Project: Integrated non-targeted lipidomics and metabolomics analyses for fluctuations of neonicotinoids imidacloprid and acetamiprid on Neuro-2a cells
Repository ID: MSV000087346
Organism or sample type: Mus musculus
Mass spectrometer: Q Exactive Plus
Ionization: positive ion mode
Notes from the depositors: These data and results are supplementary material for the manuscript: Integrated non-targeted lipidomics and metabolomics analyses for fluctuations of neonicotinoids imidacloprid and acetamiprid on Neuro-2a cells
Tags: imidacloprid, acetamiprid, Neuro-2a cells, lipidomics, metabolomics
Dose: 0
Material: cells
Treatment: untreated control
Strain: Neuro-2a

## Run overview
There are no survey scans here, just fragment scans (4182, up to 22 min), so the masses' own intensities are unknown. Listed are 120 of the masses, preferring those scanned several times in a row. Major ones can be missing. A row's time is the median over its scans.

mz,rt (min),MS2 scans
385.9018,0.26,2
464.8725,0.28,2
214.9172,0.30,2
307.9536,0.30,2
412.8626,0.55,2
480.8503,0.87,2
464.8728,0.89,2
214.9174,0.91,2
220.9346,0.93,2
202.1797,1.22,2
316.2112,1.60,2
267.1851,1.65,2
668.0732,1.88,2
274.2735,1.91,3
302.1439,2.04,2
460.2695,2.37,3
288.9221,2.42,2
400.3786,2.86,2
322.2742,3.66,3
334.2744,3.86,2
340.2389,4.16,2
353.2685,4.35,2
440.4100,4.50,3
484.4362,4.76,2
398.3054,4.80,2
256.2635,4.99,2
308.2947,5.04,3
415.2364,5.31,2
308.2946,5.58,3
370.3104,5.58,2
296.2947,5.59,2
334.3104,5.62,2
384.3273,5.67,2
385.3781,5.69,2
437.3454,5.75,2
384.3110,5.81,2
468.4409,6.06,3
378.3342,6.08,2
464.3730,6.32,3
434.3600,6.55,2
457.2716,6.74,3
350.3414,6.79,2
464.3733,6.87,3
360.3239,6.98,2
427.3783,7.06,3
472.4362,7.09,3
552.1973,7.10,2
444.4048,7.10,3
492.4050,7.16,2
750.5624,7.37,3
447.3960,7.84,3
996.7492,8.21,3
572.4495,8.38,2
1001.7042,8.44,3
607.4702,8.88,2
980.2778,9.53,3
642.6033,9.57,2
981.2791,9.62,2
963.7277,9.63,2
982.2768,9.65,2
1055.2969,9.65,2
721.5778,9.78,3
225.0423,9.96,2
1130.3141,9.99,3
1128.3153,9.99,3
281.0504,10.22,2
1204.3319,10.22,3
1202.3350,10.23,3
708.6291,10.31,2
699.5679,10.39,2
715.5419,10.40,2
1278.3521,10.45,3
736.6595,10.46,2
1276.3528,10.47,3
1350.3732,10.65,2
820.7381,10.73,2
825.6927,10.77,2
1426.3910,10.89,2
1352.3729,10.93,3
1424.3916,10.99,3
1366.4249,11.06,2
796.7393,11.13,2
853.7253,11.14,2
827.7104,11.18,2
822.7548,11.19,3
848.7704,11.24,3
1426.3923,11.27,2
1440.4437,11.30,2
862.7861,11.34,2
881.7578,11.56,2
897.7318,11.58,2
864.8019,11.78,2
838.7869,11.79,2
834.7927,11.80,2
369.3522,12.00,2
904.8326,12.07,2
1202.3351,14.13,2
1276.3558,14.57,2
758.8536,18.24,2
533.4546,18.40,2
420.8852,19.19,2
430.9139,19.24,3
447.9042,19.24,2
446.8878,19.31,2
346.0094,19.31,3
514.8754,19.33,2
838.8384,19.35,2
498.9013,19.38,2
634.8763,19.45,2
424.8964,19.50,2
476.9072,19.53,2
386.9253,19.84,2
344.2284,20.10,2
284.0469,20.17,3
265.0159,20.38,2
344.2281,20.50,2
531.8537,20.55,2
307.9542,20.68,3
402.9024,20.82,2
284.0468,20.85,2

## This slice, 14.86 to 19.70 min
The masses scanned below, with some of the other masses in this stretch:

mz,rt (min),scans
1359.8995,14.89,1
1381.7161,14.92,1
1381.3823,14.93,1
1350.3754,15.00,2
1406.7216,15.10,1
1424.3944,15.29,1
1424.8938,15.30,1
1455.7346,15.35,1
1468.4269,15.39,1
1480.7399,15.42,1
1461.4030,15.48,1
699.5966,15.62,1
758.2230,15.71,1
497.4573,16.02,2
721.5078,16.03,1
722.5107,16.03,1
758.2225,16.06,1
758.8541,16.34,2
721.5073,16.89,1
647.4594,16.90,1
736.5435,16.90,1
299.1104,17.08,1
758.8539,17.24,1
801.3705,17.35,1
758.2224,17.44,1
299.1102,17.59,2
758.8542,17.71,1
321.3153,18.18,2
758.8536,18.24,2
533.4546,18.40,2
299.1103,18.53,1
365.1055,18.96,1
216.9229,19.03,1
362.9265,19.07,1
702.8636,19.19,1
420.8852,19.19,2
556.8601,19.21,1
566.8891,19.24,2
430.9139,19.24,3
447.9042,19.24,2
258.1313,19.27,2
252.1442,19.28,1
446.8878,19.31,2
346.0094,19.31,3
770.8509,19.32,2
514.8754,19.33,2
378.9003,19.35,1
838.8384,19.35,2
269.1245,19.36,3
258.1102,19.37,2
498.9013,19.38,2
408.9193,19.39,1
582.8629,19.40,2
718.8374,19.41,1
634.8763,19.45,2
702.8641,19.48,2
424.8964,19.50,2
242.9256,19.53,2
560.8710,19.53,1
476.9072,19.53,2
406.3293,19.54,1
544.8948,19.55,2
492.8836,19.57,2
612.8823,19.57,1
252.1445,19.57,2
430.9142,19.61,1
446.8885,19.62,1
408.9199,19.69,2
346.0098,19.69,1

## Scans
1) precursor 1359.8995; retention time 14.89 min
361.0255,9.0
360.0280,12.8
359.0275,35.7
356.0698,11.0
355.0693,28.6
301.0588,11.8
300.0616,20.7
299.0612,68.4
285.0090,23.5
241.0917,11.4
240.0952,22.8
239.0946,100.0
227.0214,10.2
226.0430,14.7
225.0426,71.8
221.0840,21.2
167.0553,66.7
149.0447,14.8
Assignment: Reads as siloxane background ion. Confidence 0.95.

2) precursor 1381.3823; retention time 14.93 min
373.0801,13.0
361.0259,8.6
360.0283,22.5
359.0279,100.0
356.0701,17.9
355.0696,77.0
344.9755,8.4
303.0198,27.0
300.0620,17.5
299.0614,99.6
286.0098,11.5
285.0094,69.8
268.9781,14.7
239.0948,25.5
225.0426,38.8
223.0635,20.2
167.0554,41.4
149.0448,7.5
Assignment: Reads as siloxane background ion. Confidence 0.95.

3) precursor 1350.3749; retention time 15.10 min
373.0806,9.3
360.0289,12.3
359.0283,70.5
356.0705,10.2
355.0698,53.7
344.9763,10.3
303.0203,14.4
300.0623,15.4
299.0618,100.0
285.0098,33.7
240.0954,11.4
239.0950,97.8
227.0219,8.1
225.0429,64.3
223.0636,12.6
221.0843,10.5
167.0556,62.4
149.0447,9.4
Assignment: Reads as siloxane background ion. Confidence 0.95.

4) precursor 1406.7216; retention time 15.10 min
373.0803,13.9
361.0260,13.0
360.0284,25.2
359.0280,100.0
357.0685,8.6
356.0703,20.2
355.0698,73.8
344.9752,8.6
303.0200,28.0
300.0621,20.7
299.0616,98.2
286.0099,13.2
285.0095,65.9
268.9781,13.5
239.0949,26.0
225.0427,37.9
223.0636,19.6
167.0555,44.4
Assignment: Reads as siloxane background ion. Confidence 0.95.

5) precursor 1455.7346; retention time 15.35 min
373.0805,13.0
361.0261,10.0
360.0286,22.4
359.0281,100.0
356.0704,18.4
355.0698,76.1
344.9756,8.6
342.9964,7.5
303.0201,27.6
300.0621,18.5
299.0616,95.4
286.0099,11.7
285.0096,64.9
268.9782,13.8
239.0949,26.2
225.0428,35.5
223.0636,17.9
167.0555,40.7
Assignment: Reads as siloxane background ion. Confidence 0.95.

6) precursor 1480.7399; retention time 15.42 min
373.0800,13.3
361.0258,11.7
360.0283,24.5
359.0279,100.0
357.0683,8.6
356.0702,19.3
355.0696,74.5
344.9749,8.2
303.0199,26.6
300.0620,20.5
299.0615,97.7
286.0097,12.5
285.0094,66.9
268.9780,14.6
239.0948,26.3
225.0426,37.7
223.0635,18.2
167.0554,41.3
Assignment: Reads as siloxane background ion. Confidence 0.95.

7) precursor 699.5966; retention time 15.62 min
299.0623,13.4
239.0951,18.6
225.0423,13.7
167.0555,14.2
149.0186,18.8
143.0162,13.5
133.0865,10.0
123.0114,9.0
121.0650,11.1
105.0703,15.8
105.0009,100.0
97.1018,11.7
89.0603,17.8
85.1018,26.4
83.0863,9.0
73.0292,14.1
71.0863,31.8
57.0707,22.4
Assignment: By mass alone: 133.0865 C6H13O3+, 121.0650 C8H9O+, 105.0703 C8H9+, 97.1018 C7H13+, 89.0603 C4H9O2+, 85.1018 C6H13+, 83.0863 C6H11+, 73.0292 C3H5O2+, 71.0863 C5H11+, 57.0707 C4H9+. No confident formula. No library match.

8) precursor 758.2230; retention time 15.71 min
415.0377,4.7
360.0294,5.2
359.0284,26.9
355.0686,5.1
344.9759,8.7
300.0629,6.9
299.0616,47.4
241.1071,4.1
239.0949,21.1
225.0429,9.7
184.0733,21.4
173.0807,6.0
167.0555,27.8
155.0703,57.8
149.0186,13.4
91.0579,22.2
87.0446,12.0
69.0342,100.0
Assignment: Reads as siloxane background ion. Confidence 0.95.

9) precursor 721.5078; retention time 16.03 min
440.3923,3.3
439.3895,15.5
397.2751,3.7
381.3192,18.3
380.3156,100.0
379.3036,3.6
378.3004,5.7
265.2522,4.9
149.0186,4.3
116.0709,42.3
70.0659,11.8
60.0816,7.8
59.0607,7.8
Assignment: By mass alone: 116.0709 C5H10NO2+, 70.0659 C4H8N+, 60.0816 C3H10N+, 59.0607 C2H7N2+. No confident formula. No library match.

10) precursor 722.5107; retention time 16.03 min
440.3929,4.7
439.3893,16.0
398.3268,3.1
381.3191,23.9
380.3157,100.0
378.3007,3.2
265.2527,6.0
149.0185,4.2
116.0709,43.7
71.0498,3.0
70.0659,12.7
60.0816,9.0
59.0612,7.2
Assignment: Best ion formula, uncertain: C43H68N3O6+. Confidence 0.54.
Fragment ions: 59.0612 = C2H7N2+; 60.0816 = C3H10N+; 70.0659 = C4H8N+; 116.0709 = C5H10NO2+; 265.2527 = C18H33O+; 380.3157 = C23H42NO3+; 439.3893 = C26H51N2O3+

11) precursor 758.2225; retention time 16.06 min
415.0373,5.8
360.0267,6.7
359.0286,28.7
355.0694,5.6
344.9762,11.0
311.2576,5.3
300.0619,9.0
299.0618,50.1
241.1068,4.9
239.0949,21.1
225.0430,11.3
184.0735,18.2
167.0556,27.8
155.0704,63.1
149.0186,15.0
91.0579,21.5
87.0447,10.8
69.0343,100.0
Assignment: Reads as siloxane background ion. Confidence 0.95.

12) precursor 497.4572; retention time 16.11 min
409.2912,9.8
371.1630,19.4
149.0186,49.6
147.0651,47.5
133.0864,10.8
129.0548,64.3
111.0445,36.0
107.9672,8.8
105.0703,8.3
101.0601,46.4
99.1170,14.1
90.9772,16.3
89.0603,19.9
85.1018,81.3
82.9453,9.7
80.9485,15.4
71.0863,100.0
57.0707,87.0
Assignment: By mass alone: 133.0864 C6H13O3+, 111.0445 C6H7O2+, 105.0703 C8H9+, 101.0601 C5H9O2+, 99.1170 C7H15+, 89.0603 C4H9O2+, 85.1018 C6H13+, 71.0863 C5H11+, 57.0707 C4H9+. No confident formula. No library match.

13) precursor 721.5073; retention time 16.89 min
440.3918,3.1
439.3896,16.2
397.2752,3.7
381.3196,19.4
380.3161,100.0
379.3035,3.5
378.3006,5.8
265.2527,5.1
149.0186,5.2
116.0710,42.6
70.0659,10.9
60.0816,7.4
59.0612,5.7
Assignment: By mass alone: 116.0710 C5H10NO2+, 70.0659 C4H8N+, 60.0816 C3H10N+, 59.0612 C2H7N2+. No confident formula. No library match.

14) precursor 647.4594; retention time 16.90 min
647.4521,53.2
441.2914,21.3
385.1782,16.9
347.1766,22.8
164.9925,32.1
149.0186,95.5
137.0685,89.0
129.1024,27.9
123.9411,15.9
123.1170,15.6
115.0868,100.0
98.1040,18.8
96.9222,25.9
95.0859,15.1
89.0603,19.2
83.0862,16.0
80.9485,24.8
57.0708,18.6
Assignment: By mass alone: 115.0868 C5H11N2O+, 95.0859 C7H11+, 89.0603 C4H9O2+, 83.0862 C6H11+. No confident formula. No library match.

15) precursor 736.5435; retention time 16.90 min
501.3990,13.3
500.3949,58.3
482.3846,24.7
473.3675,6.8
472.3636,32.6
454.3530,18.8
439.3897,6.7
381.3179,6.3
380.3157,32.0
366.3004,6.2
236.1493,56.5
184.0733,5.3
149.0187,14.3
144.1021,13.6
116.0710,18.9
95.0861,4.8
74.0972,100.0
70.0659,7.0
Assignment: By mass alone: 116.0710 C5H10NO2+, 74.0972 C4H12N+, 70.0659 C4H8N+. No confident formula. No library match.

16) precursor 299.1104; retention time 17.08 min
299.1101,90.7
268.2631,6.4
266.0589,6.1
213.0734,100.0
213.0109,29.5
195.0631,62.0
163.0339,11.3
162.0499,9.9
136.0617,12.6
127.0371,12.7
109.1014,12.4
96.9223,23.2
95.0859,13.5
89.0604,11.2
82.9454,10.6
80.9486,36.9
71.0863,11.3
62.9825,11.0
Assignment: Ion C12H20NaO7+, likely [M+Na]+ of C12H20O7; structure open. Confidence 0.90.
Fragment ions: 71.0863 = C5H11+; 89.0604 = C4H9O2+; 95.0859 = C7H11+; 109.1014 = C8H13+; 127.0371 = C4H8NaO3+; 195.0631 = C8H12NaO4+; 213.0734 = C8H14NaO5+ loss of C4H6O2; 299.1101 = C12H20NaO7+ (precursor)
Possible structures for C12H20O7 [M+Na]+ (probability): 3R-[3R-(3R-Hydroxybutyryloxy)-butyryloxy)buteric acid, CC(O)CC(=O)OC(C)CC(=O)OC(C)CC(=O)O 0.15; something else 0.85

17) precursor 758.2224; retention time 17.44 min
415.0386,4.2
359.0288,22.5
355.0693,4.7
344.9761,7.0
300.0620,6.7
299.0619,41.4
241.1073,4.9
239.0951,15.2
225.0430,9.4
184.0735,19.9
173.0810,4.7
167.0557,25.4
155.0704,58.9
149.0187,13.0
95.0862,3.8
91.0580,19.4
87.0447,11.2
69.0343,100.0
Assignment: Reads as siloxane background ion. Confidence 0.95.

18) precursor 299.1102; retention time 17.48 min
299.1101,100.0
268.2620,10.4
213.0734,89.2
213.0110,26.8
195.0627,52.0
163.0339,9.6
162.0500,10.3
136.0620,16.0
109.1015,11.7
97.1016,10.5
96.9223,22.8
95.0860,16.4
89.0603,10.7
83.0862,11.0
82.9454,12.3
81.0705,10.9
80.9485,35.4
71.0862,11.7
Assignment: Ion C12H20NaO7+, likely [M+Na]+ of C12H20O7; structure open. Confidence 0.90.
Fragment ions: 71.0862 = C5H11+; 81.0705 = C6H9+; 83.0862 = C6H11+; 89.0603 = C4H9O2+; 95.0860 = C7H11+; 97.1016 = C7H13+; 109.1015 = C8H13+; 195.0627 = C8H12NaO4+; 213.0734 = C8H14NaO5+ loss of C4H6O2; 299.1101 = C12H20NaO7+ (precursor)
Possible structures for C12H20O7 [M+Na]+ (probability): 3R-[3R-(3R-Hydroxybutyryloxy)-butyryloxy)buteric acid, CC(O)CC(=O)OC(C)CC(=O)OC(C)CC(=O)O 0.15; something else 0.85

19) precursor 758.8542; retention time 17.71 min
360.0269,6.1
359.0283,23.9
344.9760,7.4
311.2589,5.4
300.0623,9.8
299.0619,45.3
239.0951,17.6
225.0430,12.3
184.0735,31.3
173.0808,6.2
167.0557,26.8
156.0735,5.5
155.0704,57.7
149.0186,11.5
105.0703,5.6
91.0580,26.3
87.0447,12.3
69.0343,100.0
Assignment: By mass alone: 105.0703 C8H9+, 87.0447 C4H7O2+, 69.0343 C4H5O+. No confident formula. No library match.

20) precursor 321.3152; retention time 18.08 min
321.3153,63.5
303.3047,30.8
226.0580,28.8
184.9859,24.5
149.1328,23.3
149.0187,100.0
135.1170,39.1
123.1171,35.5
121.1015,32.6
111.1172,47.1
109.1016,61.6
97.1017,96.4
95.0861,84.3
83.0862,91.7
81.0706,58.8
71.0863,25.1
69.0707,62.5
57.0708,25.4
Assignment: The ion is C22H41O+. Confidence 0.99.
Fragment ions: 57.0708 = C4H9+; 69.0707 = C5H9+; 71.0863 = C5H11+; 81.0706 = C6H9+; 83.0862 = C6H11+; 95.0861 = C7H11+; 97.1017 = C7H13+; 109.1016 = C8H13+; 111.1172 = C8H15+; 121.1015 = C9H13+; 135.1170 = C10H15+; 149.1328 = C11H17+; 303.3047 = C22H39+ loss of H2O; 321.3153 = C22H41O+ (precursor)

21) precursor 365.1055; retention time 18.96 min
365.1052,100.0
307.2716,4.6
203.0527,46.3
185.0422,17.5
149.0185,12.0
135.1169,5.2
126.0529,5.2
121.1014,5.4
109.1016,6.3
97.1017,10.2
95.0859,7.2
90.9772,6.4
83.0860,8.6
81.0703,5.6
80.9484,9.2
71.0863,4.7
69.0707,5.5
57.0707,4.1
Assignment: Ion C12H22NaO11+, likely [M+Na]+ of C12H22O11; structure open. Confidence 1.00.
Fragment ions: 57.0707 = C4H9+; 69.0707 = C5H9+; 71.0863 = C5H11+; 81.0703 = C6H9+; 83.0860 = C6H11+; 95.0859 = C7H11+; 97.1017 = C7H13+; 109.1016 = C8H13+; 121.1014 = C9H13+; 135.1169 = C10H15+; 185.0422 = C6H10NaO5+; 203.0527 = C6H12NaO6+; 365.1052 = C12H22NaO11+ (precursor)

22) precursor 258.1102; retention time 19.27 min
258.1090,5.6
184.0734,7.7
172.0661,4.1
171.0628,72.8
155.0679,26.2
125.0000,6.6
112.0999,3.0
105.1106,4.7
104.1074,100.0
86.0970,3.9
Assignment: The ion is C8H21NO6P+. Confidence 0.95. Likely class: Glycerophospholipids.
Fragment ions: 104.1074 = C5H14NO+; 125.0000 = C2H6O4P+; 184.0734 = C5H15NO4P+ loss of C3H6O2; 258.1090 = C8H21NO6P+ (precursor)

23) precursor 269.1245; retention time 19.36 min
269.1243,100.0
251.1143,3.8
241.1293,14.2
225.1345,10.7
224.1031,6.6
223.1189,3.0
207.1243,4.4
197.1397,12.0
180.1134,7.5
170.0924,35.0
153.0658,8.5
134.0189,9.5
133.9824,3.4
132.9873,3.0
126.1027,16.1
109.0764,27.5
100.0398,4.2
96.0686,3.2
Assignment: Ion C11H17N4O4+, likely [M+H]+ of C11H16N4O4; structure open. Confidence 0.98.
Fragment ions: 100.0398 = C4H6NO2+; 109.0764 = C6H9N2+; 126.1027 = C6H12N3+; 153.0658 = C7H9N2O2+; 170.0924 = C7H12N3O2+ loss of C4H5NO2; 180.1134 = C9H14N3O+ loss of C2H3NO3; 197.1397 = C9H17N4O+ loss of C2O3; 207.1243 = C10H15N4O+ loss of CH2O3; 223.1189 = C10H15N4O2+ loss of CH2O2; 224.1031 = C10H14N3O3+ loss of CH3NO; 225.1345 = C10H17N4O2+ loss of CO2; 241.1293 = C10H17N4O3+ loss of CO; 251.1143 = C11H15N4O3+ loss of H2O; 269.1243 = C11H17N4O4+ (precursor)
Possible structures for C11H16N4O4 [M+H]+ (probability): Cn1cncc1CC(NC(=O)CCNC=O)C(=O)O (in silico) 0.23; something else 0.77

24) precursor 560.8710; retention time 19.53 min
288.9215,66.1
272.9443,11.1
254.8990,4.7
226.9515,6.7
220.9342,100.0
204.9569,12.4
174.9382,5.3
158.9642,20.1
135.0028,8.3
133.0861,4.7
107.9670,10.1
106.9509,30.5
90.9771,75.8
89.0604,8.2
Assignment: Reads as inorganic or metal-containing ion. Confidence 0.80.

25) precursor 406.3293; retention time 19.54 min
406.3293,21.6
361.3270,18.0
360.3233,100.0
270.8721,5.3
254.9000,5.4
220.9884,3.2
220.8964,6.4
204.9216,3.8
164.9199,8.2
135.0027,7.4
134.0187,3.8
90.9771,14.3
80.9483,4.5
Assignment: Best ion formula, uncertain: C23H45NNaO3+. This ion alone may not settle the call. Confidence 0.84.
Fragment ions: 360.3233 = C22H43NNaO+ loss of CH2O2; 406.3293 = C23H45NNaO3+ (precursor)

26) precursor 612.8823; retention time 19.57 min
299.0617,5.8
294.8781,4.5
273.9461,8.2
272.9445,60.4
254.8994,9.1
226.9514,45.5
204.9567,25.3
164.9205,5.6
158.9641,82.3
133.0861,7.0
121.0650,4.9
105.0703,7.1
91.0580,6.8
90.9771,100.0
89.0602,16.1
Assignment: Reads as inorganic or metal-containing ion. Confidence 0.80.

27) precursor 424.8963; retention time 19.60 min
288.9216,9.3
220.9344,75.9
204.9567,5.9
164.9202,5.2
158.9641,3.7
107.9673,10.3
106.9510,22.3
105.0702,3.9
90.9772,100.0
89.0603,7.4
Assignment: Reads as inorganic or metal-containing ion. Confidence 0.80.

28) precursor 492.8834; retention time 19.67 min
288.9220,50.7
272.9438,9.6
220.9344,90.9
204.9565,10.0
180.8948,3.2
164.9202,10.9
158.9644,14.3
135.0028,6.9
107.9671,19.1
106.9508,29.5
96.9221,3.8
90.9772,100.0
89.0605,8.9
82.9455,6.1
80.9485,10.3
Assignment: Reads as inorganic or metal-containing ion. Confidence 0.80.

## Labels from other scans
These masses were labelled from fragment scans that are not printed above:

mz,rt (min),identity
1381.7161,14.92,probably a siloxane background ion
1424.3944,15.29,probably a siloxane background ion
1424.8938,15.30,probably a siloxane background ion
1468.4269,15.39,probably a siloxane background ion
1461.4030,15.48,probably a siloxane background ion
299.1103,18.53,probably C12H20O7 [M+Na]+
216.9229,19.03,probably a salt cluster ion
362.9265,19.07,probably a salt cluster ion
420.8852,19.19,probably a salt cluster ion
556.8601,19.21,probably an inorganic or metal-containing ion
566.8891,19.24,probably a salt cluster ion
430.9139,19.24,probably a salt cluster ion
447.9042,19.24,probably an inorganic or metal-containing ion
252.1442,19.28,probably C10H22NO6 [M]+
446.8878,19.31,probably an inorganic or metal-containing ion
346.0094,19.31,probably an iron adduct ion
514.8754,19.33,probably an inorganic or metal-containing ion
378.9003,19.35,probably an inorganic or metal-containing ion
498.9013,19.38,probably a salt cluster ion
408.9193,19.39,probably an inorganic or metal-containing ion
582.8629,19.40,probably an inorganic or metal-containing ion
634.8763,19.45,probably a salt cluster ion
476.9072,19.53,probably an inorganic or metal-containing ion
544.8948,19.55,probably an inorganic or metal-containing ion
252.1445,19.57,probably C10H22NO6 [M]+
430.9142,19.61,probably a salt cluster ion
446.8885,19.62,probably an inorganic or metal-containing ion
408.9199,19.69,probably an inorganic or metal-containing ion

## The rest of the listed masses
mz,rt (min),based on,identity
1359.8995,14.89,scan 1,probably a siloxane background ion
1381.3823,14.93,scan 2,probably a siloxane background ion
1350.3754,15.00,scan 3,probably a siloxane background ion
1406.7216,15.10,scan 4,probably a siloxane background ion
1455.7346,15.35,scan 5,probably a siloxane background ion
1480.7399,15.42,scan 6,probably a siloxane background ion
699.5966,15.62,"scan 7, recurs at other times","unknown (perhaps background, or a peak's tail)"
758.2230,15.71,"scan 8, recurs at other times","probably a siloxane background ion (perhaps background, or a peak's tail)"
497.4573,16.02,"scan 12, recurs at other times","unknown (perhaps background, or a peak's tail)"
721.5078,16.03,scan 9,unknown
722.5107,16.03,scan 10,tentatively C43H68N3O6+
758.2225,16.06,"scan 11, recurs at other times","probably a siloxane background ion (perhaps background, or a peak's tail)"
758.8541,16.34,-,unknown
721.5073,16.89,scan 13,unknown
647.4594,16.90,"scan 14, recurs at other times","unknown (perhaps background, or a peak's tail)"
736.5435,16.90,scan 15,unknown
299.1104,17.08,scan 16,probably C12H20O7 [M+Na]+
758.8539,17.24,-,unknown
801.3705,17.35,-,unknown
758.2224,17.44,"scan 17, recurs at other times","probably a siloxane background ion (perhaps background, or a peak's tail)"
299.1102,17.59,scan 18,probably C12H20O7 [M+Na]+
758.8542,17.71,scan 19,unknown
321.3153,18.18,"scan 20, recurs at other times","C22H41O+ (perhaps background, or a peak's tail)"
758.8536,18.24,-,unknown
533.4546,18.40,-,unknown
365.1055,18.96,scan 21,probably C12H22O11 [M+Na]+
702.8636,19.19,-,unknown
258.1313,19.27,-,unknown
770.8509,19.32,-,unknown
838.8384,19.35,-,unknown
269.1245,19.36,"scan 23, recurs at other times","probably C11H16N4O4 [M+H]+ (perhaps background, or a peak's tail)"
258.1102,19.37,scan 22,C8H21NO6P+
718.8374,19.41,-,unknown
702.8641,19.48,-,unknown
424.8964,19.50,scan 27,probably an inorganic or metal-containing ion
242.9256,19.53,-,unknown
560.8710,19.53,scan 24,probably an inorganic or metal-containing ion
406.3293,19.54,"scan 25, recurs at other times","tentatively C23H45NNaO3+ (perhaps background, or a peak's tail)"
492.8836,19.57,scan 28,probably an inorganic or metal-containing ion
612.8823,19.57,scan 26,probably an inorganic or metal-containing ion
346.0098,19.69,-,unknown